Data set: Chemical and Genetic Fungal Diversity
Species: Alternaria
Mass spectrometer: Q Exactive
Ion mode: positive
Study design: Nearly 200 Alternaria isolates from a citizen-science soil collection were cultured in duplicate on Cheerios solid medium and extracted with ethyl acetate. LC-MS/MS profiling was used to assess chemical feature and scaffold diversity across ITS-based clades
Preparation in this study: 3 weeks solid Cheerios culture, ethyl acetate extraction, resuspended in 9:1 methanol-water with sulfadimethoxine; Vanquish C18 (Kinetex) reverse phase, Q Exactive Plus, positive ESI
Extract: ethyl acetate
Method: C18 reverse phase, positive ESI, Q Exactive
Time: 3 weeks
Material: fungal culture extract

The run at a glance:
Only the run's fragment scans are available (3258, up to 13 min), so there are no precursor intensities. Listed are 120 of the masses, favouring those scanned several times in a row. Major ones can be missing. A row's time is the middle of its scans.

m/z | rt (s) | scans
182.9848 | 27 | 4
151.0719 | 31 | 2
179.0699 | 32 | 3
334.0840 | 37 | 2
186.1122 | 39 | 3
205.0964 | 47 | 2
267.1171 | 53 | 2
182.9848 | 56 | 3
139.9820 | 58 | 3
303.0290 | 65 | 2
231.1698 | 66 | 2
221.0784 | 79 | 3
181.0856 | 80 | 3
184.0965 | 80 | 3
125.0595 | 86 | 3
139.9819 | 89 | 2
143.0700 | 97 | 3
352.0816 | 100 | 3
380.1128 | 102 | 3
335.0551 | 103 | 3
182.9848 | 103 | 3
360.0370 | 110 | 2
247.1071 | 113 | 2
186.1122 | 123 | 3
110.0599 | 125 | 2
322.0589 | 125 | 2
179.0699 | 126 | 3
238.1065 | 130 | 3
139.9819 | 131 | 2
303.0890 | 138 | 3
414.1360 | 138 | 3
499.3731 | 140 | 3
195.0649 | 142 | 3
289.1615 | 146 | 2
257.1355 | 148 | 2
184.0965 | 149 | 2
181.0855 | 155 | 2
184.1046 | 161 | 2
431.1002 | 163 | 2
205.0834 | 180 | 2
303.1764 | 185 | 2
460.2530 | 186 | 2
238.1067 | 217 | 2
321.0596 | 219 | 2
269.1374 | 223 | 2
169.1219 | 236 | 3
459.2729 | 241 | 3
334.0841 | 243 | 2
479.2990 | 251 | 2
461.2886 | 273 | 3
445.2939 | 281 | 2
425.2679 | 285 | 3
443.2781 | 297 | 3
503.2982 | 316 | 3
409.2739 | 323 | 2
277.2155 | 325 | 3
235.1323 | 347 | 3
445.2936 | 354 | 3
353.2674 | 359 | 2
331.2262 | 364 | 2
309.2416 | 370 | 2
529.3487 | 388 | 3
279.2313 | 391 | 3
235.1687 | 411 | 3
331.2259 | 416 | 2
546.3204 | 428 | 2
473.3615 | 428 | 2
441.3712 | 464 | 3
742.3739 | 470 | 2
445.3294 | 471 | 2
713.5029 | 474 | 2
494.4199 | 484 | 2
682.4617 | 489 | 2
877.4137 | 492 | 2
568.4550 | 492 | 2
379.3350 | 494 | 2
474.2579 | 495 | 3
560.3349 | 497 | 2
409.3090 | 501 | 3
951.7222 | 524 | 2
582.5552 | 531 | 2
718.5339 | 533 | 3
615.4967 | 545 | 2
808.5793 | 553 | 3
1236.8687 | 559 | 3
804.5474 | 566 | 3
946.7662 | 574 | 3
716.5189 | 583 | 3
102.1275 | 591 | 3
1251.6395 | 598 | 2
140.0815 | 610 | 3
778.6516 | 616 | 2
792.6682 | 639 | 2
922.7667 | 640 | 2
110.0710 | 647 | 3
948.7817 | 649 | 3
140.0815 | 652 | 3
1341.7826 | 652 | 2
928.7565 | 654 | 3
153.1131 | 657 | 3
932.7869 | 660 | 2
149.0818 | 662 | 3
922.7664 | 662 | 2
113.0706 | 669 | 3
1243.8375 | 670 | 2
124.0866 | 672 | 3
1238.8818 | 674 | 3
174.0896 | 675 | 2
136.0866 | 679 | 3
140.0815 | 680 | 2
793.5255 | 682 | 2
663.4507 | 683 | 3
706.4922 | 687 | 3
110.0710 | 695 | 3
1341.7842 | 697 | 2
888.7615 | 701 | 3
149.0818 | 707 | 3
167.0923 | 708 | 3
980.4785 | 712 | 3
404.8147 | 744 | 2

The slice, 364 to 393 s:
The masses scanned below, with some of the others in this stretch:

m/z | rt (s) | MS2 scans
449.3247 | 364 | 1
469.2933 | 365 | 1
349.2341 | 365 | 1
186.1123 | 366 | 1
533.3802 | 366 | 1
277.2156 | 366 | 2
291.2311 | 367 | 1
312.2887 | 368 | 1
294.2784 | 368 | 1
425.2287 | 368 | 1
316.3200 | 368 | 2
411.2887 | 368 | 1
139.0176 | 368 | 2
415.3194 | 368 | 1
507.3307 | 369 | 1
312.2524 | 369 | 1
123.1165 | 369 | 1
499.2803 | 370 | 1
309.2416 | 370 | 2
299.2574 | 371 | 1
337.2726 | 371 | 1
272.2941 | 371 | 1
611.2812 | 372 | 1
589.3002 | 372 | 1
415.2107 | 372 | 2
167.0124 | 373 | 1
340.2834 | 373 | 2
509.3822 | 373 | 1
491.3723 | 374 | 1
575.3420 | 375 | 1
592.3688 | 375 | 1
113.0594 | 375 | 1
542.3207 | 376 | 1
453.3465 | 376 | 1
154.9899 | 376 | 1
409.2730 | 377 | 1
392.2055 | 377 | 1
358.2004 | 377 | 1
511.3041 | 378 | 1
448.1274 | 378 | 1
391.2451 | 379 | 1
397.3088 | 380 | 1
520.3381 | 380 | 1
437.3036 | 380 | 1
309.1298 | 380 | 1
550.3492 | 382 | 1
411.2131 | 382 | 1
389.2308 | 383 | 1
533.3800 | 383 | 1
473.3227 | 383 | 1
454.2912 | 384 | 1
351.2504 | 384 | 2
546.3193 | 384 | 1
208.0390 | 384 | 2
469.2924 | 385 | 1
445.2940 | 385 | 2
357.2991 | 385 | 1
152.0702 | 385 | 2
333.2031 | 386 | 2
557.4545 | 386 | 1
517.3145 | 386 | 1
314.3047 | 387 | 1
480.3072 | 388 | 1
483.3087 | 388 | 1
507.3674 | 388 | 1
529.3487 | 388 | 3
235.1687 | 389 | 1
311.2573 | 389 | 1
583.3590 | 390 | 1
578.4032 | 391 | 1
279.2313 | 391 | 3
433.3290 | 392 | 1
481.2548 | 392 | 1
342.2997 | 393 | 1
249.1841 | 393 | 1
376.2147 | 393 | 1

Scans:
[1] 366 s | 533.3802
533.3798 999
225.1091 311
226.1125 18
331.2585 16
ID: C30H54NaO6+; most likely C30H54O6 as [M+Na]+. No structure assigned. Estimated probability 0.84.
Peak formulas, by exact mass:
  m/z 225.1091 C10H18NaO4+
  m/z 533.3798 C30H54NaO6+ precursor

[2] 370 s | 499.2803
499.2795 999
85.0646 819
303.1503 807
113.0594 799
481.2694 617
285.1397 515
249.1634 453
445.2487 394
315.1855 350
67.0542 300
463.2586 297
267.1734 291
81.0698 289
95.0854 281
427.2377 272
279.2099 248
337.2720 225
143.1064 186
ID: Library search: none. No confident formula. Mass differences fit H2O to 481.2694, 2 H2O to 463.2586, 3 H2O to 445.2487. Small ions: 143.1064 C8H15O2+, 113.0594 C6H9O2+, 95.0854 C7H11+, 85.0646 C5H9O+, 81.0698 C6H9+, 67.0542 C5H7+.

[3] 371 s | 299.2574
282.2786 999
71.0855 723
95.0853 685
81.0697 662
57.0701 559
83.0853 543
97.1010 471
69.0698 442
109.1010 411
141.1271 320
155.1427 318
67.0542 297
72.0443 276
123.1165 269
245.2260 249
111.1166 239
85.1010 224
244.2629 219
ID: C18H35O3+; most likely C18H34O3 as [M+H]+. No structure assigned. Estimated probability 0.82. Likely class: Fatty Acyls.
Possible structures for C18H34O3 [M+H]+ (probability):
  46% 9-Oxooctadecanoic acid, CCCCCCCCCC(=O)CCCCCCCC(=O)O
  5% 10-Oxooctadecanoic acid, CCCCCCCCC(=O)CCCCCCCCC(=O)O
  4% FA 18:1+1O, CCCCCCCCC1OC1CCCCCCCC(=O)O
  45% not listed
Peak formulas, by exact mass:
  m/z 57.0701 C4H9+
  m/z 67.0542 C5H7+
  m/z 69.0698 C5H9+
  m/z 71.0855 C5H11+
  m/z 81.0697 C6H9+
  m/z 83.0853 C6H11+
  m/z 85.1010 C6H13+
  m/z 95.0853 C7H11+
  m/z 97.1010 C7H13+
  m/z 109.1010 C8H13+
  m/z 111.1166 C8H15+
  m/z 123.1165 C9H15+
  m/z 141.1271 C9H17O+
  m/z 155.1427 C10H19O+
  m/z 245.2260 C18H29+ (3 H2O lost)

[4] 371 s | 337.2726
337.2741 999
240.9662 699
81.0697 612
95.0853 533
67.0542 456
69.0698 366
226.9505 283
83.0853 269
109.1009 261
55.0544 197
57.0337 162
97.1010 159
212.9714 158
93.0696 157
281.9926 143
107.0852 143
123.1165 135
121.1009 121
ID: The ion is C21H37O3+. Estimated probability 1.00.
Peak formulas, by exact mass:
  m/z 55.0544 C4H7+
  m/z 57.0337 C3H5O+
  m/z 67.0542 C5H7+
  m/z 69.0698 C5H9+
  m/z 81.0697 C6H9+
  m/z 83.0853 C6H11+
  m/z 93.0696 C7H9+
  m/z 95.0853 C7H11+
  m/z 97.1010 C7H13+
  m/z 107.0852 C8H11+
  m/z 109.1009 C8H13+
  m/z 121.1009 C9H13+
  m/z 123.1165 C9H15+
  m/z 337.2741 C21H37O3+ precursor

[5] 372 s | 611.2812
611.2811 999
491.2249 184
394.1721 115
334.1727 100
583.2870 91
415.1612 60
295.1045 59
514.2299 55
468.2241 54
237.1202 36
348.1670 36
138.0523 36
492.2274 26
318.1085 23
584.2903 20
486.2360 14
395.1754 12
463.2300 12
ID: Best ion formula, uncertain: C33H40N4NaO6+. Estimated probability 0.58.
Possible structures for C33H40N4O6 [M+Na]+ (probability):
  13% CC(C)C1NC(=O)C2CCCN2C(=O)C(Cc2ccccc2)NC(=O)C(Cc2ccccc2)OC(=O)C2CCCN2C1=O (in silico)
  87% not listed
Peak formulas, by exact mass:
  m/z 138.0523 C5H9NNaO2+
  m/z 237.1202 C10H18N2NaO3+
  m/z 295.1045 C15H16N2NaO3+
  m/z 334.1727 C15H25N3NaO4+
  m/z 348.1670 C19H23N3NaO2+
  m/z 394.1721 C20H25N3NaO4+
  m/z 463.2300 C24H32N4NaO4+
  m/z 468.2241 C27H31N3NaO3+
  m/z 491.2249 C25H32N4NaO5+
  m/z 514.2299 C28H33N3NaO5+ (C5H7NO lost)
  m/z 583.2870 C32H40N4NaO5+ (CO lost)
  m/z 611.2811 C33H40N4NaO6+ precursor

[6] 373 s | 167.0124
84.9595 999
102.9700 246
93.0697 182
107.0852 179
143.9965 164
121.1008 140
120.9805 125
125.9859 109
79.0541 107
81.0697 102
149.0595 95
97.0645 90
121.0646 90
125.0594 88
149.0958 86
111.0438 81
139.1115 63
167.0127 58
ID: Probably not a sample metabolite as such: calcium adduct ion, CaC5H7N2O2+. Estimated probability 0.54.

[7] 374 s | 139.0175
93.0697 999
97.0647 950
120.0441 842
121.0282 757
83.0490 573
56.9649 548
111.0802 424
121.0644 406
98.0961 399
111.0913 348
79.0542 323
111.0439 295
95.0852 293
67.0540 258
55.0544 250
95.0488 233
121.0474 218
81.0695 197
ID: Probably not a sample metabolite as such: calcium adduct ion, CaC4H7N2O+. This scan alone may not settle the call. Estimated probability 0.77.

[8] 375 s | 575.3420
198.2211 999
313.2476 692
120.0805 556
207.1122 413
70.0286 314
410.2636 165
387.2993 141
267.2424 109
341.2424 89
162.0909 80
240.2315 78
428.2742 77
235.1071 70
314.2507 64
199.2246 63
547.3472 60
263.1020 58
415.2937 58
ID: C30H47N4O7+; most likely C30H46N4O7 as [M+H]+. No structure assigned. Estimated probability 0.98. Likely class: Carboxylic acids and derivatives.
Peak formulas, by exact mass:
  m/z 70.0286 C3H4NO+
  m/z 120.0805 C8H10N+
  m/z 162.0909 C10H12NO+
  m/z 198.2211 C13H28N+
  m/z 207.1122 C11H15N2O2+
  m/z 235.1071 C12H15N2O3+
  m/z 240.2315 C15H30NO+
  m/z 263.1020 C13H15N2O4+
  m/z 267.2424 C16H31N2O+
  m/z 313.2476 C17H33N2O3+
  m/z 341.2424 C18H33N2O4+
  m/z 387.2993 C24H39N2O2+
  m/z 410.2636 C21H36N3O5+
  m/z 415.2937 C25H39N2O3+
  m/z 428.2742 C21H38N3O6+
  m/z 547.3472 C29H47N4O6+ (CO lost)

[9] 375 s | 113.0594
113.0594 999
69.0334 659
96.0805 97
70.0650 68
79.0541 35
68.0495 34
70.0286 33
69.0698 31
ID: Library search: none. No confident formula. Small ions: 79.0541 C6H7+, 70.0286 C3H4NO+, 69.0334 C4H5O+, 68.0495 C4H6N+.

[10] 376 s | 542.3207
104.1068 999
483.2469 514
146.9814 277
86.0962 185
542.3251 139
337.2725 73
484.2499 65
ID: C26H50NNaO7P+; most likely C26H50NO7P as [M+Na]+. No structure assigned. Estimated probability 0.95. Likely class: Glycerophospholipids.
Peak formulas, by exact mass:
  m/z 86.0962 C5H12N+
  m/z 104.1068 C5H14NO+
  m/z 146.9814 C2H5NaO4P+
  m/z 337.2725 C21H37O3+
  m/z 483.2469 C23H41NaO7P+ (C3H9N lost)
  m/z 542.3251 C26H50NNaO7P+ precursor

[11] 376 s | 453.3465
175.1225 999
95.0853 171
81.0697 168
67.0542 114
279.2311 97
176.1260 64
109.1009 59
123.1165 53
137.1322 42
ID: Best ion formula, uncertain: C29H45N2O2+. Estimated probability 0.82.
Peak formulas, by exact mass:
  m/z 67.0542 C5H7+
  m/z 81.0697 C6H9+
  m/z 95.0853 C7H11+
  m/z 109.1009 C8H13+
  m/z 123.1165 C9H15+
  m/z 137.1322 C10H17+
  m/z 175.1225 C11H15N2+
  m/z 279.2311 C18H31O2+

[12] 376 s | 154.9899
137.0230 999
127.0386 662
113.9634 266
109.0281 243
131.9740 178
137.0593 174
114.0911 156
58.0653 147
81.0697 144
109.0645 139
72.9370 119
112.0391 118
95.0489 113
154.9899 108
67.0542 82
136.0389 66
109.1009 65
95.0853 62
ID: Probably not a sample metabolite as such: iron adduct ion, FeC4H7N2O+. This scan alone may not settle the call. Estimated probability 0.91.

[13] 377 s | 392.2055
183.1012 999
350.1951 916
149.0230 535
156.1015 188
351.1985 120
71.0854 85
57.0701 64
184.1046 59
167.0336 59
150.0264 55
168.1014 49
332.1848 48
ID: C21H30NO6+; most likely C21H29NO6 as [M+H]+. No structure assigned. Estimated probability 0.74.
Peak formulas, by exact mass:
  m/z 57.0701 C4H9+
  m/z 71.0854 C5H11+
  m/z 149.0230 C8H5O3+
  m/z 156.1015 C8H14NO2+
  m/z 167.0336 C8H7O4+
  m/z 168.1014 C9H14NO2+
  m/z 183.1012 C10H15O3+
  m/z 332.1848 C19H26NO4+ (C2H4O2 lost)
  m/z 350.1951 C19H28NO5+ (C2H2O lost)

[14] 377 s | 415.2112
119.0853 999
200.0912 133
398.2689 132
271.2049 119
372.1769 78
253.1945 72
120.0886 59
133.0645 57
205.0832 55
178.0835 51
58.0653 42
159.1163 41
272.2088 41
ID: Best ion formula, uncertain: C24H31O6+. Estimated probability 0.61.
Peak formulas, by exact mass:
  m/z 119.0853 C9H11+
  m/z 133.0645 C9H9O+
  m/z 159.1163 C12H15+
  m/z 253.1945 C19H25+
  m/z 271.2049 C19H27O+

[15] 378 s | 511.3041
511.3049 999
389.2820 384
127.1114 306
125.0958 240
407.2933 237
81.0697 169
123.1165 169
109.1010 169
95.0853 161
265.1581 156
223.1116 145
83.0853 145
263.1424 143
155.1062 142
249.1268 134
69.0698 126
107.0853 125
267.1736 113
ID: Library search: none. Tentative formulas, best first: C31H43O6+, score 0.88. If C31H43O6+: fragment formulas: 407.2933 C28H39O2+, 389.2820 C28H37O+, 267.1736 C19H23O+, 265.1581 C19H21O+, 263.1424 C19H19O+, 249.1268 C18H17O+, 223.1116 C16H15O+, 155.1062 C9H15O2+, 127.1114 C8H15O+, 125.0958 C8H13O+, 123.1165 C9H15+, 109.1010 C8H13+, 107.0853 C8H11+, 95.0853 C7H11+, 83.0853 C6H11+, 81.0697 C6H9+, 69.0698 C5H9+.

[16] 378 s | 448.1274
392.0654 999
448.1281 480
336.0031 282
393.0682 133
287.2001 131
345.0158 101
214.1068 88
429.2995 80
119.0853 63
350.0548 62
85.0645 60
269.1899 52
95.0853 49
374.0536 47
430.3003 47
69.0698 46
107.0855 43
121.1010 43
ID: Reads as metal adduct ion. Estimated probability 0.50.

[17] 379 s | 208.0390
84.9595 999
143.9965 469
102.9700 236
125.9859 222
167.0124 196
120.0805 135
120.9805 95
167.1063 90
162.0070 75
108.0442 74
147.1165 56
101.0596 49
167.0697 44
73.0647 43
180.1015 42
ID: Probably not a sample metabolite as such: calcium adduct ion, CaC7H10N3O2+. Estimated probability 0.63.

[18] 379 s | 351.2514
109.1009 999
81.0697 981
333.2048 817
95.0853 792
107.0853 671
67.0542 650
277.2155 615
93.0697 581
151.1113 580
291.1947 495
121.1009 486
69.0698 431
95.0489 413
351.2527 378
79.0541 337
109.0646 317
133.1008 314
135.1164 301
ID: Best ion formula, uncertain: C21H35O4+. Estimated probability 0.74.
Peak formulas, by exact mass:
  m/z 67.0542 C5H7+
  m/z 69.0698 C5H9+
  m/z 79.0541 C6H7+
  m/z 81.0697 C6H9+
  m/z 93.0697 C7H9+
  m/z 95.0489 C6H7O+
  m/z 95.0853 C7H11+
  m/z 107.0853 C8H11+
  m/z 109.0646 C7H9O+
  m/z 109.1009 C8H13+
  m/z 121.1009 C9H13+
  m/z 133.1008 C10H13+
  m/z 135.1164 C10H15+
  m/z 151.1113 C10H15O+
  m/z 277.2155 C18H29O2+ (C3H6O2 lost)
  m/z 291.1947 C18H27O3+ (C3H8O lost)
  m/z 351.2527 C21H35O4+ precursor

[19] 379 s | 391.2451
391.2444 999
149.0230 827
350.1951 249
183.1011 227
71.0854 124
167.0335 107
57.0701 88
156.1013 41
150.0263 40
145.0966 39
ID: Best ion formula, uncertain: C21H36NaO5+. Estimated probability 0.63.
Peak formulas, by exact mass:
  m/z 57.0701 C4H9+
  m/z 71.0854 C5H11+
  m/z 149.0230 C8H5O3+
  m/z 167.0335 C8H7O4+
  m/z 183.1011 C10H15O3+
  m/z 391.2444 C21H36NaO5+ precursor

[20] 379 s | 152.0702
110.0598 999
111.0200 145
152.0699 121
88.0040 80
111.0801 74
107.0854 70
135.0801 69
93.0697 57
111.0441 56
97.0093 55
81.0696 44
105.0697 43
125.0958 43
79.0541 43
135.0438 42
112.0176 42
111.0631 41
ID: C8H10NO2+; most likely C8H9NO2 as [M+H]+. No structure assigned. Estimated probability 0.83.
Possible structures for C8H9NO2 [M+H]+ (probability):
  18% Acetaminophen, CC(=O)Nc1ccc(O)cc1
  8% 3-Acetamidophenol, CC(=O)Nc1cccc(O)c1
  74% not listed
Peak formulas, by exact mass:
  m/z 79.0541 C6H7+ (C2H3NO2 lost)
  m/z 81.0696 C6H9+ (C2HNO2 lost)
  m/z 93.0697 C7H9+ (CHNO2 lost)
  m/z 110.0598 C6H8NO+ (C2H2O lost)
  m/z 111.0441 C6H7O2+ (C2H3N lost)
  m/z 135.0438 C8H7O2+ (NH3 lost)
  m/z 152.0699 C8H10NO2+ precursor

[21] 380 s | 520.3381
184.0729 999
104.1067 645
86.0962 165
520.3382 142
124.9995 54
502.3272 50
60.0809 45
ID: Elutes with scan 10, and together they fit one molecule, C26H50NO7P, as [M+Na]+ there and [M+H]+ here. Fragments are those of a lysophosphatidylcholine. Mass fits LPC 18:2, C26H50NO7P, as [M+H]+.
Peak formulas, by exact mass:
  m/z 60.0809 C3H10N+
  m/z 86.0962 C5H12N+
  m/z 104.1067 C5H14NO+
  m/z 124.9995 C2H6O4P+
  m/z 184.0729 C5H15NO4P+
  m/z 502.3272 C26H49NO6P+ (H2O lost)
  m/z 520.3382 C26H51NO7P+ precursor

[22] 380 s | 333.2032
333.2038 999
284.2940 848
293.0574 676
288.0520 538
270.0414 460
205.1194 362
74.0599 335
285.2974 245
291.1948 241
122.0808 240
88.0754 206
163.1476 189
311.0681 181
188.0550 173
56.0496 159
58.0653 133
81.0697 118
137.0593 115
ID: Best ion formula, uncertain: C18H30NaO4+. This scan alone may not settle the call.

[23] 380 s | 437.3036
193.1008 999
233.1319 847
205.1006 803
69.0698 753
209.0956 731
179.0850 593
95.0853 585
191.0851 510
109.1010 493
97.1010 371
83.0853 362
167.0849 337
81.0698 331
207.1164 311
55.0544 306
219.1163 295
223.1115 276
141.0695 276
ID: Best ion formula, uncertain: C29H41O3+. Estimated probability 0.74.
Peak formulas, by exact mass:
  m/z 55.0544 C4H7+
  m/z 69.0698 C5H9+
  m/z 81.0698 C6H9+
  m/z 83.0853 C6H11+
  m/z 95.0853 C7H11+
  m/z 97.1010 C7H13+
  m/z 109.1010 C8H13+
  m/z 141.0695 C11H9+
  m/z 167.0849 C13H11+
  m/z 179.0850 C14H11+
  m/z 191.0851 C15H11+
  m/z 193.1008 C15H13+
  m/z 205.1006 C16H13+
  m/z 207.1164 C16H15+
  m/z 209.0956 C15H13O+
  m/z 219.1163 C17H15+
  m/z 223.1115 C16H15O+
  m/z 233.1319 C18H17+

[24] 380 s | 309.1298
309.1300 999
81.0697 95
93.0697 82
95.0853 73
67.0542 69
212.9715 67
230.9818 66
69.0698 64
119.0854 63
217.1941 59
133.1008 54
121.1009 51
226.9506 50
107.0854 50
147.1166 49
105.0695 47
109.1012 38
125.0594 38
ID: C14H22NaO6+; most likely C14H22O6 as [M+Na]+. No structure assigned. Estimated probability 0.78.
Peak formulas, by exact mass:
  m/z 67.0542 C5H7+
  m/z 69.0698 C5H9+
  m/z 81.0697 C6H9+
  m/z 93.0697 C7H9+
  m/z 95.0853 C7H11+
  m/z 105.0695 C8H9+
  m/z 107.0854 C8H11+
  m/z 109.1012 C8H13+
  m/z 119.0854 C9H11+
  m/z 121.1009 C9H13+
  m/z 125.0594 C7H9O2+
  m/z 133.1008 C10H13+
  m/z 147.1166 C11H15+
  m/z 309.1300 C14H22NaO6+ precursor

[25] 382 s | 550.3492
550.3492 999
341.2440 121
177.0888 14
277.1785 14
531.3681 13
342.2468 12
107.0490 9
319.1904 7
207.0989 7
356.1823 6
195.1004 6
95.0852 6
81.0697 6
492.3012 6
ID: C32H49NNaO5+; most likely C32H49NO5 as [M+Na]+. No structure assigned. Another ion of the same compound would help confirm this. Estimated probability 0.78.
Peak formulas, by exact mass:
  m/z 81.0697 C6H9+
  m/z 95.0852 C7H11+
  m/z 107.0490 C7H7O+
  m/z 177.0888 C9H14NaO2+
  m/z 195.1004 C11H15O3+
  m/z 207.0989 C10H16NaO3+
  m/z 277.1785 C17H25O3+
  m/z 319.1904 C19H27O4+
  m/z 341.2440 C21H34NaO2+
  m/z 356.1823 C19H27NNaO4+
  m/z 550.3492 C32H49NNaO5+ precursor

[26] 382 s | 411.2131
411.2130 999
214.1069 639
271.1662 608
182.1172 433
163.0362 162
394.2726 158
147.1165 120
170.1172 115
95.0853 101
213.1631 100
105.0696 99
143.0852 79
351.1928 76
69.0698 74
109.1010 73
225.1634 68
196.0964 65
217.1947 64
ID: C23H32NaO5+; most likely C23H32O5 as [M+Na]+. No structure assigned. This scan alone may not settle the call. Estimated probability 0.83.
Peak formulas, by exact mass:
  m/z 69.0698 C5H9+
  m/z 95.0853 C7H11+
  m/z 105.0696 C8H9+
  m/z 109.1010 C8H13+
  m/z 143.0852 C11H11+
  m/z 147.1165 C11H15+
  m/z 163.0362 C7H8NaO3+
  m/z 213.1631 C16H21+
  m/z 217.1947 C16H25+
  m/z 225.1634 C17H21+
  m/z 271.1662 C16H24NaO2+
  m/z 351.1928 C21H28NaO3+ (C2H4O2 lost)
  m/z 411.2130 C23H32NaO5+ precursor

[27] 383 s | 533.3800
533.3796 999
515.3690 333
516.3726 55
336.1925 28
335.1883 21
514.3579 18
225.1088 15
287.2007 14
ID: C30H54NaO6+; most likely C30H54O6 as [M+Na]+. No structure assigned. Estimated probability 0.70.
Possible structures for C30H54O6 [M+Na]+ (probability):
  4% Concentricol, CC(=CCCC(C)(O)C(O)CCC(C)=CCCC=C(C)CCC(O)C(C)(O)CCC=C(C)CO)CO
  3% ekeberin D4, CC(=CCCC=C(C)CCC(O)C1(C)CCC(C(C)(C)O)O1)CCC(O)C1(C)CCC(C(C)(C)O)O1
  3% CC(=CCCC=C(C)CC(O)C(O)C1(C)CCC(C(C)(C)O)O1)CCC=C(C)CCC(O)C(C)(C)O (in silico)
  90% not listed
Peak formulas, by exact mass:
  m/z 225.1088 C10H18NaO4+
  m/z 287.2007 C19H27O2+
  m/z 515.3690 C30H52NaO5+ (H2O lost)
  m/z 533.3796 C30H54NaO6+ precursor

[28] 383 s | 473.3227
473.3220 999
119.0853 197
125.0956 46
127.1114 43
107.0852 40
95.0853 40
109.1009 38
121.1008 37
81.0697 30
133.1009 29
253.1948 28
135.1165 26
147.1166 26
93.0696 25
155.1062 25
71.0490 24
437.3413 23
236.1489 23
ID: C27H46NaO5+; most likely C27H46O5 as [M+Na]+. No structure assigned. Estimated probability 0.78.
Peak formulas, by exact mass:
  m/z 71.0490 C4H7O+
  m/z 81.0697 C6H9+
  m/z 93.0696 C7H9+
  m/z 95.0853 C7H11+
  m/z 107.0852 C8H11+
  m/z 109.1009 C8H13+
  m/z 119.0853 C9H11+
  m/z 121.1008 C9H13+
  m/z 125.0956 C8H13O+
  m/z 127.1114 C8H15O+
  m/z 133.1009 C10H13+
  m/z 135.1165 C10H15+
  m/z 147.1166 C11H15+
  m/z 155.1062 C9H15O2+
  m/z 253.1948 C19H25+
  m/z 473.3220 C27H46NaO5+ precursor

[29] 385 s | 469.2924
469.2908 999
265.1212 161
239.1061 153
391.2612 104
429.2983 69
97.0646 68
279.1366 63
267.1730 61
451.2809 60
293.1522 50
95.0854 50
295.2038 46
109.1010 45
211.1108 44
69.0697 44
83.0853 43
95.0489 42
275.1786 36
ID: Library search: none. No confident formula. Mass differences fit H2O to 451.2809. Small ions: 109.1010 C8H13+, 97.0646 C6H9O+, 95.0854 C7H11+, 95.0489 C6H7O+, 83.0853 C6H11+, 69.0697 C5H9+.

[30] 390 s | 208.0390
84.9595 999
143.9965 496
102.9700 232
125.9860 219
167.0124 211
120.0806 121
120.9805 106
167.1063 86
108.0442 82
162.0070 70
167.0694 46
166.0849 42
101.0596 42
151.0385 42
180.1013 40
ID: Probably not a sample metabolite as such: calcium adduct ion, CaC7H10N3O2+. Estimated probability 0.63.

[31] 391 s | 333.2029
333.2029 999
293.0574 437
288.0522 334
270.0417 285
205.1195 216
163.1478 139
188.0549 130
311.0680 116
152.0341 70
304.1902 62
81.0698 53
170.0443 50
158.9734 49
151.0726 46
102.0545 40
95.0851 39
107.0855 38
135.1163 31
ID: Best ion formula, uncertain: C18H30NaO4+.

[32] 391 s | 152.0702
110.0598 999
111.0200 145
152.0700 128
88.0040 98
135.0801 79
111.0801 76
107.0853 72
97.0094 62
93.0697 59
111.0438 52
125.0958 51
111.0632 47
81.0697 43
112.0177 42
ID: C8H10NO2+; most likely C8H9NO2 as [M+H]+. No structure assigned. Estimated probability 0.83.
Possible structures for C8H9NO2 [M+H]+ (probability):
  18% Acetaminophen, CC(=O)Nc1ccc(O)cc1
  8% 3-Acetamidophenol, CC(=O)Nc1cccc(O)c1
  74% not listed
Peak formulas, by exact mass:
  m/z 81.0697 C6H9+ (C2HNO2 lost)
  m/z 93.0697 C7H9+ (CHNO2 lost)
  m/z 110.0598 C6H8NO+ (C2H2O lost)
  m/z 111.0438 C6H7O2+ (C2H3N lost)
  m/z 152.0700 C8H10NO2+ precursor

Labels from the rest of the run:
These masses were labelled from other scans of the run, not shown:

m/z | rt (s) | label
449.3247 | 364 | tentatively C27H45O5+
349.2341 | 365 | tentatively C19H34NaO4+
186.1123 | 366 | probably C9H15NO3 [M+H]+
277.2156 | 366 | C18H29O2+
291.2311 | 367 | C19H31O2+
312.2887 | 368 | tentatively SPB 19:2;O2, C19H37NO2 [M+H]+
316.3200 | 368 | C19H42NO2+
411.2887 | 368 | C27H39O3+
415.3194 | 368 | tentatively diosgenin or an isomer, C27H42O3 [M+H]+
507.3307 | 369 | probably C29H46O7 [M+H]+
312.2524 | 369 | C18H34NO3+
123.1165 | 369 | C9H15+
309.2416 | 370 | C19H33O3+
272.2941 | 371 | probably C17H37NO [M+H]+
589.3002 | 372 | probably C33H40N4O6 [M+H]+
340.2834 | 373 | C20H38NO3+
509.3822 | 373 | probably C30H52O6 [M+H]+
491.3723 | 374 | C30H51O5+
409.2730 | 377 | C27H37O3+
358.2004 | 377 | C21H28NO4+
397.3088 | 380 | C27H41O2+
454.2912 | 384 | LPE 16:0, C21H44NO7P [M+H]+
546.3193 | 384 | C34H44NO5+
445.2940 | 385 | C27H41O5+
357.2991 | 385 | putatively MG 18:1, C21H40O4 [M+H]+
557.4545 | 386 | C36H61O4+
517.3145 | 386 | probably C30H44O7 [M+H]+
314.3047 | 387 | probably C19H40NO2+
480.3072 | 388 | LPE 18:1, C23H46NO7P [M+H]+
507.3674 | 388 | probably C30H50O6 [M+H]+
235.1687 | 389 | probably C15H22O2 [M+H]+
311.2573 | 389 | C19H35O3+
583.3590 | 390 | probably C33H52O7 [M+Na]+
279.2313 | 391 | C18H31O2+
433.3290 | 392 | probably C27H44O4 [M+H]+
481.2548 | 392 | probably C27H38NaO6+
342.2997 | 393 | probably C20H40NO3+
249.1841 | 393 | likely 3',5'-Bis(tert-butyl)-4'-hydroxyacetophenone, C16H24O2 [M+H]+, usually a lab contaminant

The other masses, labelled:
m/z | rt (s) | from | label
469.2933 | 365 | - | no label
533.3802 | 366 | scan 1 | probably C30H54O6 [M+Na]+
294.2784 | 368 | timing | probably [M+H-H2O]+ of the molecule that gives 312.2887 (tentatively SPB 19:2;O2)
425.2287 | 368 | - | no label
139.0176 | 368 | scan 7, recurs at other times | probably a calcium adduct ion (perhaps background, or a peak's tail)
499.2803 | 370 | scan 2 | no label
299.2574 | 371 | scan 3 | probably C18H34O3 [M+H]+
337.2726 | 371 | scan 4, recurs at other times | C21H37O3+ (perhaps background, or a peak's tail)
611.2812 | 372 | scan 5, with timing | probably [M+Na]+ of the molecule that gives 589.3002 (C33H40N4O6)
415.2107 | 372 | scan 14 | tentatively C24H31O6+
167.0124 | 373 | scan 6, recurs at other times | probably a calcium adduct ion (perhaps background, or a peak's tail)
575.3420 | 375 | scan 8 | probably C30H46N4O7 [M+H]+
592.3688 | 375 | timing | probably [M+NH4]+ of the molecule that gives 575.3420 (C30H46N4O7)
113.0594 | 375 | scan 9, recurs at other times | no label (perhaps background, or a peak's tail)
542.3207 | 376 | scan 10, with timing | probably [M+Na]+ of the molecule that gives 520.3381 (LPC 18:2)
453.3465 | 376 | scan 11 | tentatively C29H45N2O2+
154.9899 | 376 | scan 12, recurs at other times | probably an iron adduct ion (perhaps background, or a peak's tail)
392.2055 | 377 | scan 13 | probably C21H29NO6 [M+H]+
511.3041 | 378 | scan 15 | no label
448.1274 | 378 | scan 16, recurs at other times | probably a metal adduct ion (perhaps background, or a peak's tail)
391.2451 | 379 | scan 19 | tentatively C21H36NaO5+
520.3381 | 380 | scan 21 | LPC 18:2, C26H50NO7P [M+H]+
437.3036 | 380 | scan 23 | tentatively C29H41O3+
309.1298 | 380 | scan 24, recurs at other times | probably C14H22O6 [M+Na]+ (perhaps background, or a peak's tail)
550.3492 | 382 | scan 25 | probably C32H49NO5 [M+Na]+
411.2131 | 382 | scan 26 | probably C23H32O5 [M+Na]+
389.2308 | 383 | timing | probably [M+H]+ of the molecule that gives 411.2131 (C23H32O5)
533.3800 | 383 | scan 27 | probably C30H54O6 [M+Na]+
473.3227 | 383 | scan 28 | probably C27H46O5 [M+Na]+
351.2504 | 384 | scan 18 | tentatively C21H35O4+
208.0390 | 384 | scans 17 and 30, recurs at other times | probably a calcium adduct ion (perhaps background, or a peak's tail)
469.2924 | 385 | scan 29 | no label
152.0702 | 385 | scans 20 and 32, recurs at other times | probably C8H9NO2 [M+H]+ (perhaps background, or a peak's tail)
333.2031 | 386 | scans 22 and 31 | tentatively C18H30NaO4+
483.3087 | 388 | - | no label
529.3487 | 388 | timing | probably [M+Na]+ of the molecule that gives 507.3674 (C30H50O6)
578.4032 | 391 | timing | probably [M+NH4]+ of the molecule that gives 583.3590 (C33H52O7)
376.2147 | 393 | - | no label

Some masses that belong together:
- At 368 s, 2 masses probably come from one molecule, tentatively SPB 19:2;O2 (C19H37NO2): 312.2887 [M+H]+ and 294.2784 [M+H-H2O]+.
- At 372 s, 2 masses probably come from one molecule, C33H40N4O6: 589.3002 [M+H]+ and 611.2812 [M+Na]+.
- At 375 s, 2 masses probably come from one molecule, C30H46N4O7: 575.3420 [M+H]+ and 592.3688 [M+NH4]+.
- At 380 s, 2 masses probably come from one molecule, LPC 18:2 (C26H50NO7P): 520.3381 [M+H]+ and 542.3207 [M+Na]+.
- At 382 s, 2 masses probably come from one molecule, C23H32O5: 411.2131 [M+Na]+ and 389.2308 [M+H]+.
- At 388 s, 2 masses probably come from one molecule, C30H50O6: 507.3674 [M+H]+ and 529.3487 [M+Na]+.
- At 390 s, 2 masses probably come from one molecule, C33H52O7: 583.3590 [M+Na]+ and 578.4032 [M+NH4]+.